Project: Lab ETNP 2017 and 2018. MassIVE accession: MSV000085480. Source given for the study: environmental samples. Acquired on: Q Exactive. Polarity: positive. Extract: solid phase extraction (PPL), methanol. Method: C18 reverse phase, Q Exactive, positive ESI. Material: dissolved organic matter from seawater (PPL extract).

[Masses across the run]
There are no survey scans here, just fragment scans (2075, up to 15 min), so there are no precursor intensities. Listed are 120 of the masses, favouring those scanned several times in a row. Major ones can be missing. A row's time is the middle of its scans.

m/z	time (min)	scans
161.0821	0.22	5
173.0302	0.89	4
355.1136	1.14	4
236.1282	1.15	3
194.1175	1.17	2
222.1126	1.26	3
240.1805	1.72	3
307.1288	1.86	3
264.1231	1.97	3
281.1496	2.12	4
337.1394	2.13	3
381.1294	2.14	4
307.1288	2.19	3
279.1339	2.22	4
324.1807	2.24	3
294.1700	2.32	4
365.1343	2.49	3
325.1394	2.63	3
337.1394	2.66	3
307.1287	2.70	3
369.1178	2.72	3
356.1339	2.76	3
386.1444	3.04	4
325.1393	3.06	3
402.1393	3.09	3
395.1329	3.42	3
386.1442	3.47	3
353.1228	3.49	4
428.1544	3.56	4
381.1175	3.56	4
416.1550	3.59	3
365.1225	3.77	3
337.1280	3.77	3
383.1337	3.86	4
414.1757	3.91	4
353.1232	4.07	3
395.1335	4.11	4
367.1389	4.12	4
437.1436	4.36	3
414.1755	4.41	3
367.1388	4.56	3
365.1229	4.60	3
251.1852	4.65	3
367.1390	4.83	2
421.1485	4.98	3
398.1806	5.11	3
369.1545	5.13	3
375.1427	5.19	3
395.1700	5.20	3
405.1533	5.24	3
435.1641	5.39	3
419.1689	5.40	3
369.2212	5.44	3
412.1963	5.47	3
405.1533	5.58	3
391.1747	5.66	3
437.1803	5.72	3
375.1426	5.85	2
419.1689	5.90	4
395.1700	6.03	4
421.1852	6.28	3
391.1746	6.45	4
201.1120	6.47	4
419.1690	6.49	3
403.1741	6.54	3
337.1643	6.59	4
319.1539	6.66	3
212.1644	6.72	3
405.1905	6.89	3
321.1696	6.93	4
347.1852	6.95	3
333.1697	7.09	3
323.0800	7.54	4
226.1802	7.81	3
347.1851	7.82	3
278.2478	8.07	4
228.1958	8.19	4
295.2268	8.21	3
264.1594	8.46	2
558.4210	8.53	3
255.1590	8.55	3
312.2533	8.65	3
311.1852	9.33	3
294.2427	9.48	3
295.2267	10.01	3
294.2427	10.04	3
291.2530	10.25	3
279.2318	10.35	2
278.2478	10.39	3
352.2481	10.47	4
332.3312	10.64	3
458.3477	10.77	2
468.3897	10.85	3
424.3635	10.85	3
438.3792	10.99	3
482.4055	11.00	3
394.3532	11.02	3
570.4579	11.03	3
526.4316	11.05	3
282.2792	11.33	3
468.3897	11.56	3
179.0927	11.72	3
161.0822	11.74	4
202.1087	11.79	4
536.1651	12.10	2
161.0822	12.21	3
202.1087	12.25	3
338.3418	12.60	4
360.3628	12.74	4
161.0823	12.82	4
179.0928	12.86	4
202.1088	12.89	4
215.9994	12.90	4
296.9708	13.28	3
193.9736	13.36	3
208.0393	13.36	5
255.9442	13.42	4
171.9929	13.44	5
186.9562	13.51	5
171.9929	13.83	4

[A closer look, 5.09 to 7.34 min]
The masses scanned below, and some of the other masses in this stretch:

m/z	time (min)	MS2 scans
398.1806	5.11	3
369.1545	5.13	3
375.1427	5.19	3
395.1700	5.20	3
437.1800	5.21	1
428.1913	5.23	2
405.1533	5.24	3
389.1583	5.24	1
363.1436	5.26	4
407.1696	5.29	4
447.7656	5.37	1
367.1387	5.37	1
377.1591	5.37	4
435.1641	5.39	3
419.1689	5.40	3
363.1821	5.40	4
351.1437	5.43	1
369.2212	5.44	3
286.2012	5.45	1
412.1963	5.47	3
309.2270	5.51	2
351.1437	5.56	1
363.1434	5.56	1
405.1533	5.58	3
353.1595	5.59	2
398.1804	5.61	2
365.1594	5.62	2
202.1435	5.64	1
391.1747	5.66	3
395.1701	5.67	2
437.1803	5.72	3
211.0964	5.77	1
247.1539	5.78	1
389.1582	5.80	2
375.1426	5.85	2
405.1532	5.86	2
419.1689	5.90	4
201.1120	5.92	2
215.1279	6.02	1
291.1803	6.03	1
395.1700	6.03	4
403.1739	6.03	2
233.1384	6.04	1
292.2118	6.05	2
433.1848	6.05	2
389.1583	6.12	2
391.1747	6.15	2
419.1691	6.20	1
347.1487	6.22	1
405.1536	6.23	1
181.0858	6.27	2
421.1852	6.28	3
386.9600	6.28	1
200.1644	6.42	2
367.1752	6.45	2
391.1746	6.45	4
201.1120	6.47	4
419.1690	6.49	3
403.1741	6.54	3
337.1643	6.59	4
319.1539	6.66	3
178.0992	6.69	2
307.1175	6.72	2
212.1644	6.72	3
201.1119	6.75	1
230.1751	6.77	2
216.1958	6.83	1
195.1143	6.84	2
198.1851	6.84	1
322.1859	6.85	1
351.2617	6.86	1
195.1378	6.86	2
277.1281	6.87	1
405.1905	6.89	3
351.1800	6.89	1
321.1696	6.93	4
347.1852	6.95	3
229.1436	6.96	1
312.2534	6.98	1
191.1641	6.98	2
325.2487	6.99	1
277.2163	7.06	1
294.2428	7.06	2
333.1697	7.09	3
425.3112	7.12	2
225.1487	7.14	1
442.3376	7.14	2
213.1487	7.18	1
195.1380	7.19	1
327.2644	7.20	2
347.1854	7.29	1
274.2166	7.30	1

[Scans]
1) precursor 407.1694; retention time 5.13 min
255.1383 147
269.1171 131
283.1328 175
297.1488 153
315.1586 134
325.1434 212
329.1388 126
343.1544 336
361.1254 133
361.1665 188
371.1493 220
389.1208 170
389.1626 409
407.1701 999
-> C21H27O8+; most likely C21H26O8 as [M+H]+. No structure assigned.
Peaks: 255.1383 C17H19O2+; 269.1171 C17H17O3+; 283.1328 C18H19O3+; 297.1488 C19H21O3+; 315.1586 C19H23O4+; 325.1434 C20H21O4+; 329.1388 C19H21O5+; 343.1544 C20H23O5+; 371.1493 C21H23O6+; 407.1701 C21H27O8+ (precursor)

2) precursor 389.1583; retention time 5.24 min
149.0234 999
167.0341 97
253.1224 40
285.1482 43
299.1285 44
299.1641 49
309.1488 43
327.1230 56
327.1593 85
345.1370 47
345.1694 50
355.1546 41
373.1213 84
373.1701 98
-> Best ion formula, uncertain: C19H26NaO7+. This scan alone may not settle the call.
Peaks: 149.0234 C8H5O3+; 167.0341 C8H7O4+; 285.1482 C18H21O3+; 299.1285 C18H19O4+

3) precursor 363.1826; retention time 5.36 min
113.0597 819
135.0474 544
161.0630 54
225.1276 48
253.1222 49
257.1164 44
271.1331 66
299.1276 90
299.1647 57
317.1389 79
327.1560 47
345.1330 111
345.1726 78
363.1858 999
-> Small ions: 113.0597 C6H9O2+.

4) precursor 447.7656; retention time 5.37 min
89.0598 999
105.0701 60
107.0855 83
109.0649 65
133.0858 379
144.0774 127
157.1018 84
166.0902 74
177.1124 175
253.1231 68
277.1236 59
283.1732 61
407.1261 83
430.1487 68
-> Small ions: 133.0858 C6H13O3+, 109.0649 C7H9O+, 107.0855 C8H11+, 105.0701 C8H9+, 89.0598 C4H9O2+. Possible markers: 133.0858 (polyethylene glycol unit), 89.0598 (polyethylene glycol unit).

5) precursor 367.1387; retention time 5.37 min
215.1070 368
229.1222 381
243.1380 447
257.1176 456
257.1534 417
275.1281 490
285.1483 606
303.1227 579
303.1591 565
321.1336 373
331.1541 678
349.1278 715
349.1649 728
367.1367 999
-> C18H23O8+; most likely C18H22O8 as [M+H]+. No structure assigned.
Peaks: 215.1070 C14H15O2+; 229.1222 C15H17O2+; 243.1380 C16H19O2+; 257.1176 C16H17O3+; 275.1281 C16H19O4+; 303.1227 C17H19O5+; 321.1336 C17H21O6+; 349.1278 C18H21O7+; 367.1367 C18H23O8+ (precursor)

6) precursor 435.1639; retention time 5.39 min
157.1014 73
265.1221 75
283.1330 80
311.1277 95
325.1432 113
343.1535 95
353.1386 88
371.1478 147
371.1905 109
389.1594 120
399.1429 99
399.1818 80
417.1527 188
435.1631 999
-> Best ion formula, uncertain: C22H27O9+.
Peaks: 157.1014 C12H13+; 265.1221 C18H17O2+; 283.1330 C18H19O3+; 311.1277 C19H19O4+; 325.1432 C20H21O4+; 343.1535 C20H23O5+; 353.1386 C21H21O5+; 371.1478 C21H23O6+; 389.1594 C21H25O7+; 399.1429 C22H23O7+; 435.1631 C22H27O9+ (precursor)

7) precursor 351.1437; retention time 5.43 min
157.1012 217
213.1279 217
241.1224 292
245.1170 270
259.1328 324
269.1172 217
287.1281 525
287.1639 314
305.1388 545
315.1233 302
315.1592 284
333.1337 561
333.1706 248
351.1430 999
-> C18H23O7+; most likely C18H22O7 as [M+H]+. No structure assigned.
Peaks: 157.1012 C12H13+; 213.1279 C15H17O+; 241.1224 C16H17O2+; 245.1170 C15H17O3+; 259.1328 C16H19O3+; 269.1172 C17H17O3+; 287.1281 C17H19O4+; 305.1388 C17H21O5+; 315.1233 C18H19O5+; 333.1337 C18H21O6+; 351.1430 C18H23O7+ (precursor)

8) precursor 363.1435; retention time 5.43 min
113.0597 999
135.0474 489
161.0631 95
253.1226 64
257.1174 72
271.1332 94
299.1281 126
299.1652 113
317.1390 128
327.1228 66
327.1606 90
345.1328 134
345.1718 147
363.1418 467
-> Composition C19H23O7+; not identified further.
Peaks: 113.0597 C6H9O2+; 253.1226 C17H17O2+; 257.1174 C16H17O3+; 271.1332 C17H19O3+; 299.1281 C18H19O4+; 317.1390 C18H21O5+; 327.1228 C19H19O5+; 345.1328 C19H21O6+; 363.1418 C19H23O7+ (precursor)

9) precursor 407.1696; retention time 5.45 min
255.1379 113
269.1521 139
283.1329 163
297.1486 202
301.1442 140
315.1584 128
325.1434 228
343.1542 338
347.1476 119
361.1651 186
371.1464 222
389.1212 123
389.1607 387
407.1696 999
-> C21H27O8+; most likely C21H26O8 as [M+H]+. No structure assigned.
Peaks: 255.1379 C17H19O2+; 283.1329 C18H19O3+; 297.1486 C19H21O3+; 301.1442 C18H21O4+; 315.1584 C19H23O4+; 325.1434 C20H21O4+; 343.1542 C20H23O5+; 361.1651 C20H25O6+; 389.1607 C21H25O7+; 407.1696 C21H27O8+ (precursor)

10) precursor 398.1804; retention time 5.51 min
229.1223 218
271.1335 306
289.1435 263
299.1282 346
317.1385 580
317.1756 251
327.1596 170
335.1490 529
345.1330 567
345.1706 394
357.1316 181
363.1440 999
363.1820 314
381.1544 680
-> C19H28NO8+; most likely C19H24O8 as [M+NH4]+. No structure assigned.
Peaks: 229.1223 C15H17O2+; 271.1335 C17H19O3+; 289.1435 C17H21O4+; 299.1282 C18H19O4+; 317.1385 C18H21O5+; 335.1490 C18H23O6+; 345.1330 C19H21O6+; 363.1440 C19H23O7+; 381.1544 C19H25O8+

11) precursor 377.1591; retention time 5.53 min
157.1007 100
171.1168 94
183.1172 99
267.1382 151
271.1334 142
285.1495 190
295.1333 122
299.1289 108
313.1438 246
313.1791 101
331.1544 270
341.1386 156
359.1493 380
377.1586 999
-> Composition C20H25O7+; not identified further.
Peaks: 157.1007 C12H13+; 171.1168 C13H15+; 183.1172 C14H15+; 267.1382 C18H19O2+; 271.1334 C17H19O3+; 285.1495 C18H21O3+; 295.1333 C19H19O3+; 299.1289 C18H19O4+; 313.1438 C19H21O4+; 331.1544 C19H23O5+; 341.1386 C20H21O5+; 359.1493 C20H23O6+; 377.1586 C20H25O7+ (precursor)

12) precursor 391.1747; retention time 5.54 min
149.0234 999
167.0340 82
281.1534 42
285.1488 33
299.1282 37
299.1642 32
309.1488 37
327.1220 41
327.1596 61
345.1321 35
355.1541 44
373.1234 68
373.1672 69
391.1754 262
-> Composition C21H27O7+; not identified further.
Peaks: 149.0234 C8H5O3+; 167.0340 C8H7O4+; 281.1534 C19H21O2+; 327.1220 C19H19O5+; 327.1596 C20H23O4+; 355.1541 C21H23O5+; 391.1754 C21H27O7+ (precursor)

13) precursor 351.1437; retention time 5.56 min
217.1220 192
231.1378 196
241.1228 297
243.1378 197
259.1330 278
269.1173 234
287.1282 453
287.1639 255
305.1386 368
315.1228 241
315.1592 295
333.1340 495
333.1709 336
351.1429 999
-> C18H23O7+; most likely C18H22O7 as [M+H]+. No structure assigned.
Peaks: 217.1220 C14H17O2+; 231.1378 C15H19O2+; 241.1228 C16H17O2+; 243.1378 C16H19O2+; 259.1330 C16H19O3+; 269.1173 C17H17O3+; 287.1282 C17H19O4+; 305.1386 C17H21O5+; 315.1228 C18H19O5+; 333.1340 C18H21O6+; 351.1429 C18H23O7+ (precursor)

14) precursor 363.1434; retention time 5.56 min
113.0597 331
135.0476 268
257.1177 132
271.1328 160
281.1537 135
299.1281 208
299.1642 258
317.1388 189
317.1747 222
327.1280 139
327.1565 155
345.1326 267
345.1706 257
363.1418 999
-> Composition C19H23O7+; not identified further.
Peaks: 113.0597 C6H9O2+; 257.1177 C16H17O3+; 271.1328 C17H19O3+; 299.1281 C18H19O4+; 317.1388 C18H21O5+; 345.1326 C19H21O6+; 363.1418 C19H23O7+ (precursor)

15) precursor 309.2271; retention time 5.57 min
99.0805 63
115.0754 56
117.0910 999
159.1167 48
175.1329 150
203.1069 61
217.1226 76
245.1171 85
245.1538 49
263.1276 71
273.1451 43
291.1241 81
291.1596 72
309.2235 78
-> C15H33O6+; most likely C15H32O6 as [M+H]+. No structure assigned.
Peaks: 99.0805 C6H11O+; 115.0754 C6H11O2+; 117.0910 C6H13O2+; 159.1167 C12H15+; 175.1329 C9H19O3+

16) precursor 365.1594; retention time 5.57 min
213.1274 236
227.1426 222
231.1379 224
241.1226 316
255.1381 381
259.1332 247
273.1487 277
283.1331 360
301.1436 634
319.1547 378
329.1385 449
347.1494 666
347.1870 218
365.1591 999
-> C19H25O7+; most likely C19H24O7 as [M+H]+. No structure assigned.
Peaks: 213.1274 C15H17O+; 227.1426 C16H19O+; 231.1379 C15H19O2+; 241.1226 C16H17O2+; 255.1381 C17H19O2+; 259.1332 C16H19O3+; 273.1487 C17H21O3+; 283.1331 C18H19O3+; 301.1436 C18H21O4+; 319.1547 C18H23O5+; 329.1385 C19H21O5+; 347.1494 C19H23O6+; 365.1591 C19H25O7+ (precursor)

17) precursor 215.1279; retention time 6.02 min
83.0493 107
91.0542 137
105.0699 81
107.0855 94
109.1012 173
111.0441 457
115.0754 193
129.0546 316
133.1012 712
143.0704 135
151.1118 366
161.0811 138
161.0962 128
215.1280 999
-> Composition C11H19O4+; not identified further.
Peaks: 83.0493 C5H7O+; 91.0542 C7H7+; 105.0699 C8H9+; 107.0855 C8H11+; 109.1012 C8H13+; 111.0441 C6H7O2+; 115.0754 C6H11O2+; 129.0546 C6H9O3+; 133.1012 C10H13+; 143.0704 C7H11O3+; 151.1118 C10H15O+; 161.0811 C7H13O4+; 161.0962 C11H13O+; 215.1280 C11H19O4+ (precursor)

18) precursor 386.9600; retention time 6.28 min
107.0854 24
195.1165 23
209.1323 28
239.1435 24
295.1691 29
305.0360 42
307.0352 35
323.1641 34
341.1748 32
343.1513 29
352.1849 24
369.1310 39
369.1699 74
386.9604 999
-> Small ions: 107.0854 C8H11+.

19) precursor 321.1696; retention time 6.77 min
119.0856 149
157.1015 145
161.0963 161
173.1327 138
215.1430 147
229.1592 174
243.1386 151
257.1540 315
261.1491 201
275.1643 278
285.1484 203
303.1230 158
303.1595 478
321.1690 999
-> C18H25O5+; most likely C18H24O5 as [M+H]+. No structure assigned.
Peaks: 119.0856 C9H11+; 157.1015 C12H13+; 161.0963 C11H13O+; 173.1327 C13H17+; 215.1430 C15H19O+; 229.1592 C16H21O+; 243.1386 C16H19O2+; 257.1540 C17H21O2+; 261.1491 C16H21O3+; 275.1643 C17H23O3+; 285.1484 C18H21O3+; 303.1595 C18H23O4+; 321.1690 C18H25O5+ (precursor)

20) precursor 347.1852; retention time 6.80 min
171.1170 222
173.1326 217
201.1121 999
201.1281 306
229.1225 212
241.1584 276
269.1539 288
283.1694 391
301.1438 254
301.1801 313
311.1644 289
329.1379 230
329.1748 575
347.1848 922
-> Composition C20H27O5+; not identified further.
Peaks: 171.1170 C13H15+; 173.1326 C13H17+; 201.1121 C10H17O4+; 201.1281 C14H17O+; 229.1225 C15H17O2+; 241.1584 C17H21O+; 269.1539 C18H21O2+; 283.1694 C19H23O2+; 301.1438 C18H21O4+; 301.1801 C19H25O3+; 311.1644 C20H23O3+; 329.1748 C20H25O4+; 347.1848 C20H27O5+ (precursor)

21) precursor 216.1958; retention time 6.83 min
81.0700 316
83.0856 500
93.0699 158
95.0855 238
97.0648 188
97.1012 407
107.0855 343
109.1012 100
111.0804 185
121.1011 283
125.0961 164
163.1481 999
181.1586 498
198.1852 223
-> Composition C12H26NO2+; not identified further.
Peaks: 81.0700 C6H9+; 83.0856 C6H11+; 93.0699 C7H9+; 95.0855 C7H11+; 97.0648 C6H9O+; 97.1012 C7H13+; 107.0855 C8H11+; 109.1012 C8H13+; 111.0804 C7H11O+; 121.1011 C9H13+; 163.1481 C12H19+; 181.1586 C12H21O+; 198.1852 C12H24NO+

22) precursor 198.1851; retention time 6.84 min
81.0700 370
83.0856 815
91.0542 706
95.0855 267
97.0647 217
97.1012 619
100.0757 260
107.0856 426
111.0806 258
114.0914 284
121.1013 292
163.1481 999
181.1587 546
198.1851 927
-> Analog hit: 3-hydroxylauric acid | CCCCCCCCCC(O)CC(=O)O | [M+H-H2O]+ | delta -0.9840 | +HN -O. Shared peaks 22, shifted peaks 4. Ion formula C12H24NO+. Most simply O replaced by NH (such as acid to amide), position undetermined. Treat the relationship as a lead only.
Peaks: 81.0700 C6H9+; 83.0856 C6H11+; 95.0855 C7H11+; 97.0647 C6H9O+; 97.1012 C7H13+; 100.0757 C5H10NO+; 107.0856 C8H11+; 111.0806 C7H11O+; 114.0914 C6H12NO+; 121.1013 C9H13+; 163.1481 C12H19+; 181.1587 C12H21O+; 198.1851 C12H24NO+ (precursor)

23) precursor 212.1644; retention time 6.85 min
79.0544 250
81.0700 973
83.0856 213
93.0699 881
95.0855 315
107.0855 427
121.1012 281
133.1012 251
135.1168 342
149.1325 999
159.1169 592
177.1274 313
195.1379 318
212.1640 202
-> Composition C12H22NO2+; not identified further.
Peaks: 79.0544 C6H7+; 81.0700 C6H9+; 83.0856 C6H11+; 93.0699 C7H9+; 95.0855 C7H11+; 107.0855 C8H11+; 121.1012 C9H13+; 133.1012 C10H13+; 135.1168 C10H15+; 149.1325 C11H17+; 159.1169 C12H15+; 177.1274 C12H17O+; 195.1379 C12H19O2+; 212.1640 C12H22NO2+ (precursor)

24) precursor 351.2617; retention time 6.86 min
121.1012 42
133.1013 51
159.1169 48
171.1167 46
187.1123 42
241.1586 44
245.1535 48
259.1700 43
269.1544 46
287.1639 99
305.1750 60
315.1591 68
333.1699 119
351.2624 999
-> Small ions: 133.1013 C10H13+, 121.1012 C9H13+.

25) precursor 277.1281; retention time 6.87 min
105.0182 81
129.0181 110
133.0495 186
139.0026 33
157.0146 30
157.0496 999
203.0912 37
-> [M+H]+ of Triethyl citrate (C12H20O7); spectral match. O=C(CC(O)(CC(=O)OCC)C(=O)OCC)OCC.
Peaks: 105.0182 C3H5O4+; 129.0181 C5H5O4+; 133.0495 C5H9O4+; 157.0496 C7H9O4+; 203.0912 C9H15O5+

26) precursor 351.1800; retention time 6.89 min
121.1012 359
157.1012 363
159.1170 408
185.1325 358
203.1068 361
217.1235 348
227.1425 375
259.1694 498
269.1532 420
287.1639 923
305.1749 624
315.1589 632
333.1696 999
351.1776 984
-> C19H27O6+; most likely C19H26O6 as [M+H]+. No structure assigned.
Peaks: 121.1012 C9H13+; 157.1012 C12H13+; 159.1170 C12H15+; 185.1325 C14H17+; 203.1068 C13H15O2+; 227.1425 C16H19O+; 259.1694 C17H23O2+; 269.1532 C18H21O2+; 287.1639 C18H23O3+; 305.1749 C18H25O4+; 315.1589 C19H23O4+; 333.1696 C19H25O5+; 351.1776 C19H27O6+ (precursor)

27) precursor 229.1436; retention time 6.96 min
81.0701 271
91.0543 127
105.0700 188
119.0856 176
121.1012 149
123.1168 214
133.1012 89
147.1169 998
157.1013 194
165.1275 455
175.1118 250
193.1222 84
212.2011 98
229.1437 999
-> [M+H]+ of C12H20O4. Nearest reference: FA 12:2;O2; the fit is partial.
Peaks: 81.0701 C6H9+; 91.0543 C7H7+; 105.0700 C8H9+; 119.0856 C9H11+; 121.1012 C9H13+; 123.1168 C9H15+; 133.1012 C10H13+; 147.1169 C11H15+; 157.1013 C12H13+; 165.1275 C11H17O+; 175.1118 C12H15O+; 193.1222 C12H17O2+; 229.1437 C12H21O4+ (precursor)

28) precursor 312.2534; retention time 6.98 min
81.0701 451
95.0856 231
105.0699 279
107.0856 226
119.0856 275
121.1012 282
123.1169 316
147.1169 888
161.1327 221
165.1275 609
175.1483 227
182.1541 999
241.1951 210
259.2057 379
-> Composition C18H34NO3+; not identified further.
Peaks: 81.0701 C6H9+; 95.0856 C7H11+; 105.0699 C8H9+; 107.0856 C8H11+; 119.0856 C9H11+; 121.1012 C9H13+; 123.1169 C9H15+; 147.1169 C11H15+; 161.1327 C12H17+; 165.1275 C11H17O+; 182.1541 C11H20NO+; 241.1951 C18H25+; 259.2057 C18H27O+

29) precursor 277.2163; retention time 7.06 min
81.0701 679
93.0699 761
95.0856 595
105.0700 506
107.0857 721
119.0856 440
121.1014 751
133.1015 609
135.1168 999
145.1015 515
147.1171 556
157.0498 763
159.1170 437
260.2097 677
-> Composition C18H29O2+; not identified further.
Peaks: 81.0701 C6H9+; 93.0699 C7H9+; 95.0856 C7H11+; 105.0700 C8H9+; 107.0857 C8H11+; 119.0856 C9H11+; 121.1014 C9H13+; 133.1015 C10H13+; 135.1168 C10H15+; 145.1015 C11H13+; 147.1171 C11H15+; 159.1170 C12H15+

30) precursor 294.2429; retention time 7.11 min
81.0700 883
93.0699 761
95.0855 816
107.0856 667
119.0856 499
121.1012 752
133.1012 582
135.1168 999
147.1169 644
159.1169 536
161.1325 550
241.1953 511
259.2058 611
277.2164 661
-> Composition C18H32NO2+; not identified further.
Peaks: 81.0700 C6H9+; 93.0699 C7H9+; 95.0855 C7H11+; 107.0856 C8H11+; 119.0856 C9H11+; 121.1012 C9H13+; 133.1012 C10H13+; 135.1168 C10H15+; 147.1169 C11H15+; 159.1169 C12H15+; 161.1325 C12H17+; 241.1953 C18H25+; 259.2058 C18H27O+; 277.2164 C18H29O2+

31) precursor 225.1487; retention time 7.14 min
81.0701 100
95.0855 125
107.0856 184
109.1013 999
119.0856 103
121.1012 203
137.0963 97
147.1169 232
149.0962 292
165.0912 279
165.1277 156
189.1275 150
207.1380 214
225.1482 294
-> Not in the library, but it fragments like 7-methylidene-10-oxo-4-propan-2-ylundec-5-enoic acid (C=C(C=CC(CCC(=O)O)C(C)C)CCC(C)=O) offset by -28.0313 = -C2H4. (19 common, 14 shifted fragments) So [M+H]+ of C13H20O3. The link is tentative.
Peaks: 81.0701 C6H9+; 95.0855 C7H11+; 107.0856 C8H11+; 109.1013 C8H13+; 119.0856 C9H11+; 121.1012 C9H13+; 137.0963 C9H13O+; 147.1169 C11H15+; 149.0962 C10H13O+; 165.0912 C10H13O2+; 165.1277 C11H17O+; 189.1275 C13H17O+; 207.1380 C13H19O2+; 225.1482 C13H21O3+ (precursor)

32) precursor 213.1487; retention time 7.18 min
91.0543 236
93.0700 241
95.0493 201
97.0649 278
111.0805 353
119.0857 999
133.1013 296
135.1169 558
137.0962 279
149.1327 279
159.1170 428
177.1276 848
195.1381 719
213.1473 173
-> C12H21O3+; most likely C12H20O3 as [M+H]+. No structure assigned.
Peaks: 91.0543 C7H7+; 93.0700 C7H9+; 95.0493 C6H7O+; 97.0649 C6H9O+; 111.0805 C7H11O+; 119.0857 C9H11+; 133.1013 C10H13+; 135.1169 C10H15+; 137.0962 C9H13O+; 149.1327 C11H17+; 159.1170 C12H15+; 177.1276 C12H17O+; 195.1381 C12H19O2+; 213.1473 C12H21O3+ (precursor)

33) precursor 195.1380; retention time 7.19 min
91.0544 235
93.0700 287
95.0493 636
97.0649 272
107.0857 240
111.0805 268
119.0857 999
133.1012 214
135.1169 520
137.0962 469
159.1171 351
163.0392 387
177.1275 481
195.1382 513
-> Appears at about the same time as scan 32, and the two masses fit one molecule, C12H20O3, as [M+H]+ there and [M+H-H2O]+ here. The ion is then C12H19O2+.
Peaks: 91.0544 C7H7+; 93.0700 C7H9+; 95.0493 C6H7O+; 97.0649 C6H9O+; 107.0857 C8H11+; 111.0805 C7H11O+; 119.0857 C9H11+; 133.1012 C10H13+; 135.1169 C10H15+; 137.0962 C9H13O+; 159.1171 C12H15+; 177.1275 C12H17O+; 195.1382 C12H19O2+ (precursor)

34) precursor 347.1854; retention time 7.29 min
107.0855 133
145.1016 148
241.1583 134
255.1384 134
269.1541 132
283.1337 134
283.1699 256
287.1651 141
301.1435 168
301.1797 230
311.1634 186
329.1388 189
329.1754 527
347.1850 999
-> Composition C20H27O5+; not identified further.
Peaks: 107.0855 C8H11+; 145.1016 C11H13+; 241.1583 C17H21O+; 255.1384 C17H19O2+; 269.1541 C18H21O2+; 283.1337 C18H19O3+; 283.1699 C19H23O2+; 287.1651 C18H23O3+; 301.1435 C18H21O4+; 301.1797 C19H25O3+; 311.1634 C20H23O3+; 329.1754 C20H25O4+; 347.1850 C20H27O5+ (precursor)

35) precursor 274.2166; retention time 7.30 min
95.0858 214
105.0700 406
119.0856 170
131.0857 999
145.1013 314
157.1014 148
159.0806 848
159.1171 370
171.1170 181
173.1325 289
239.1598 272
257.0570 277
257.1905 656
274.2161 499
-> Best ion formula, uncertain: C18H28NO+.
Peaks: 95.0858 C7H11+; 105.0700 C8H9+; 119.0856 C9H11+; 131.0857 C10H11+; 145.1013 C11H13+; 157.1014 C12H13+; 159.0806 C11H11O+; 159.1171 C12H15+; 171.1170 C13H15+; 173.1325 C13H17+; 257.1905 C18H25O+; 274.2161 C18H28NO+ (precursor)

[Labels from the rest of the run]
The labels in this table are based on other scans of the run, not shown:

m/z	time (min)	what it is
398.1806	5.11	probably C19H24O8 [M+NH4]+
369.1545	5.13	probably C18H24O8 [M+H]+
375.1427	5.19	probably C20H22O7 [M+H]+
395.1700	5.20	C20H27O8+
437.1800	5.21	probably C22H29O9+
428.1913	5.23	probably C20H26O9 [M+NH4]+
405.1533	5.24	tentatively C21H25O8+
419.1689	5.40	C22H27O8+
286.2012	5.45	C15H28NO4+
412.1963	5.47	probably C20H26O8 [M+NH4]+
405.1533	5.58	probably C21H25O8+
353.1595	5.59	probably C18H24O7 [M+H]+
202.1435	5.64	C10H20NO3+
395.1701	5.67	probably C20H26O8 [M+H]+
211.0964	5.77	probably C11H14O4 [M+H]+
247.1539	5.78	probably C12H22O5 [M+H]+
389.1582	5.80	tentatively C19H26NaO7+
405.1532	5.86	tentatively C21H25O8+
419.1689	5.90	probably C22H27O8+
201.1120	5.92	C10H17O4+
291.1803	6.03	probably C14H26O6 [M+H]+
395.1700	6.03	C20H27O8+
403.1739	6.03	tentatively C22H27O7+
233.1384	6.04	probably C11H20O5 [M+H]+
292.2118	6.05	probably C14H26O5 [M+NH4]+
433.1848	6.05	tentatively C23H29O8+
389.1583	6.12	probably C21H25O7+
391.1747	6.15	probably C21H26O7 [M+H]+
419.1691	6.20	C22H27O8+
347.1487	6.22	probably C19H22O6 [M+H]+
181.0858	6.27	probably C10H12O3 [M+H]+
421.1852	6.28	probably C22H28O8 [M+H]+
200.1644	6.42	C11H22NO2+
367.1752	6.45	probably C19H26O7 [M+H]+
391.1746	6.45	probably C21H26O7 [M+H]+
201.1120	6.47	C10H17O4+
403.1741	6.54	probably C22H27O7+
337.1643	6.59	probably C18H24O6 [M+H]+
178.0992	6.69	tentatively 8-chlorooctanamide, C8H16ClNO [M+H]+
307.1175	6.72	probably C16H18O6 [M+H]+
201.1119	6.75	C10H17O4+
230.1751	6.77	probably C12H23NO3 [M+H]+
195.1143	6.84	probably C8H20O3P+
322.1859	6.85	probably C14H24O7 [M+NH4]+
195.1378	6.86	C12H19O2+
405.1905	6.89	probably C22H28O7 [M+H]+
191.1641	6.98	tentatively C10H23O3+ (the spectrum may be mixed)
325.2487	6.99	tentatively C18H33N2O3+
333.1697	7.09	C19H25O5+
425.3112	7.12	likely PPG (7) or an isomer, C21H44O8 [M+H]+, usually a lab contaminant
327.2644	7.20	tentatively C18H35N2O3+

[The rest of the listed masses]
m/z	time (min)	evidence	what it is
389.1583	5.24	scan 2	tentatively C19H26NaO7+
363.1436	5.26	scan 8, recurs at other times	C19H23O7+ (perhaps background, or a peak's tail)
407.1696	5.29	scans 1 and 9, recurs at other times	probably C21H26O8 [M+H]+ (perhaps background, or a peak's tail)
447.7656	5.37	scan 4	unknown
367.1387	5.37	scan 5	probably C18H22O8 [M+H]+
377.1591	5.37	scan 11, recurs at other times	C20H25O7+ (perhaps background, or a peak's tail)
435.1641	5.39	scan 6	tentatively C22H27O9+
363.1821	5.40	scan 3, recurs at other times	unknown (perhaps background, or a peak's tail)
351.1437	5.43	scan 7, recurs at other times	probably C18H22O7 [M+H]+ (perhaps background, or a peak's tail)
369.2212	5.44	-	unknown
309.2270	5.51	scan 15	probably C15H32O6 [M+H]+
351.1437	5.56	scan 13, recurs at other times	probably C18H22O7 [M+H]+ (perhaps background, or a peak's tail)
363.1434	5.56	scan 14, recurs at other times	C19H23O7+ (perhaps background, or a peak's tail)
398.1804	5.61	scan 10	probably C19H24O8 [M+NH4]+
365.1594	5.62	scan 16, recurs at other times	probably C19H24O7 [M+H]+ (perhaps background, or a peak's tail)
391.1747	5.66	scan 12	C21H27O7+
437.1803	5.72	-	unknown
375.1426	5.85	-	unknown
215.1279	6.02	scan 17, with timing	probably [M+H-H2O]+ of the molecule that gives 233.1384 (C11H20O5)
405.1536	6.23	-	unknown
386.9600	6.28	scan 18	unknown
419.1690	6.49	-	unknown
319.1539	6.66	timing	probably [M+H-H2O]+ of the molecule that gives 337.1643 (C18H24O6)
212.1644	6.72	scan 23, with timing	probably [M+H-H2O]+ of the molecule that gives 230.1751 (C12H23NO3)
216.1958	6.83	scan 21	C12H26NO2+
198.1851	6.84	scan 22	C12H24NO+
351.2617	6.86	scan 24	unknown
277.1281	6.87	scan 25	putatively Triethyl citrate, C12H20O7 [M+H]+, usually a lab contaminant
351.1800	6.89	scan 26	probably C19H26O6 [M+H]+
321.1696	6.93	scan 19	probably C18H24O5 [M+H]+
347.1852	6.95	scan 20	C20H27O5+
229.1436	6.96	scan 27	tentatively FA 12:2;O2 or an isomer, C12H20O4 [M+H]+
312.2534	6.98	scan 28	C18H34NO3+
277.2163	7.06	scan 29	C18H29O2+
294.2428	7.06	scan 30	C18H32NO2+
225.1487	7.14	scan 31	probably C13H20O3 [M+H]+
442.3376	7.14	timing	probably [M+NH4]+ of the molecule that gives 425.3112 (likely PPG (7) or an isomer), usually a lab contaminant
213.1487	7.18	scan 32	probably C12H20O3 [M+H]+
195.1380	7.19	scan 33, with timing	probably [M+H-H2O]+ of the molecule that gives 213.1487 (C12H20O3)
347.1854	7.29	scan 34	C20H27O5+
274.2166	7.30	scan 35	tentatively C18H28NO+

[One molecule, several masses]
- At 6.04 min, 2 masses probably come from one molecule, C11H20O5: 233.1384 [M+H]+ and 215.1279 [M+H-H2O]+.
- At 6.59 min, 2 masses probably come from one molecule, C18H24O6: 337.1643 [M+H]+ and 319.1539 [M+H-H2O]+.
- At 6.77 min, 2 masses probably come from one molecule, C12H23NO3: 230.1751 [M+H]+ and 212.1644 [M+H-H2O]+.
- At 7.12 min, 2 masses probably come from one molecule, likely PPG (7) or an isomer (C21H44O8), usually a lab contaminant: 425.3112 [M+H]+ and 442.3376 [M+NH4]+.
- At 7.18 min, 2 masses probably come from one molecule, C12H20O3: 213.1487 [M+H]+ and 195.1380 [M+H-H2O]+.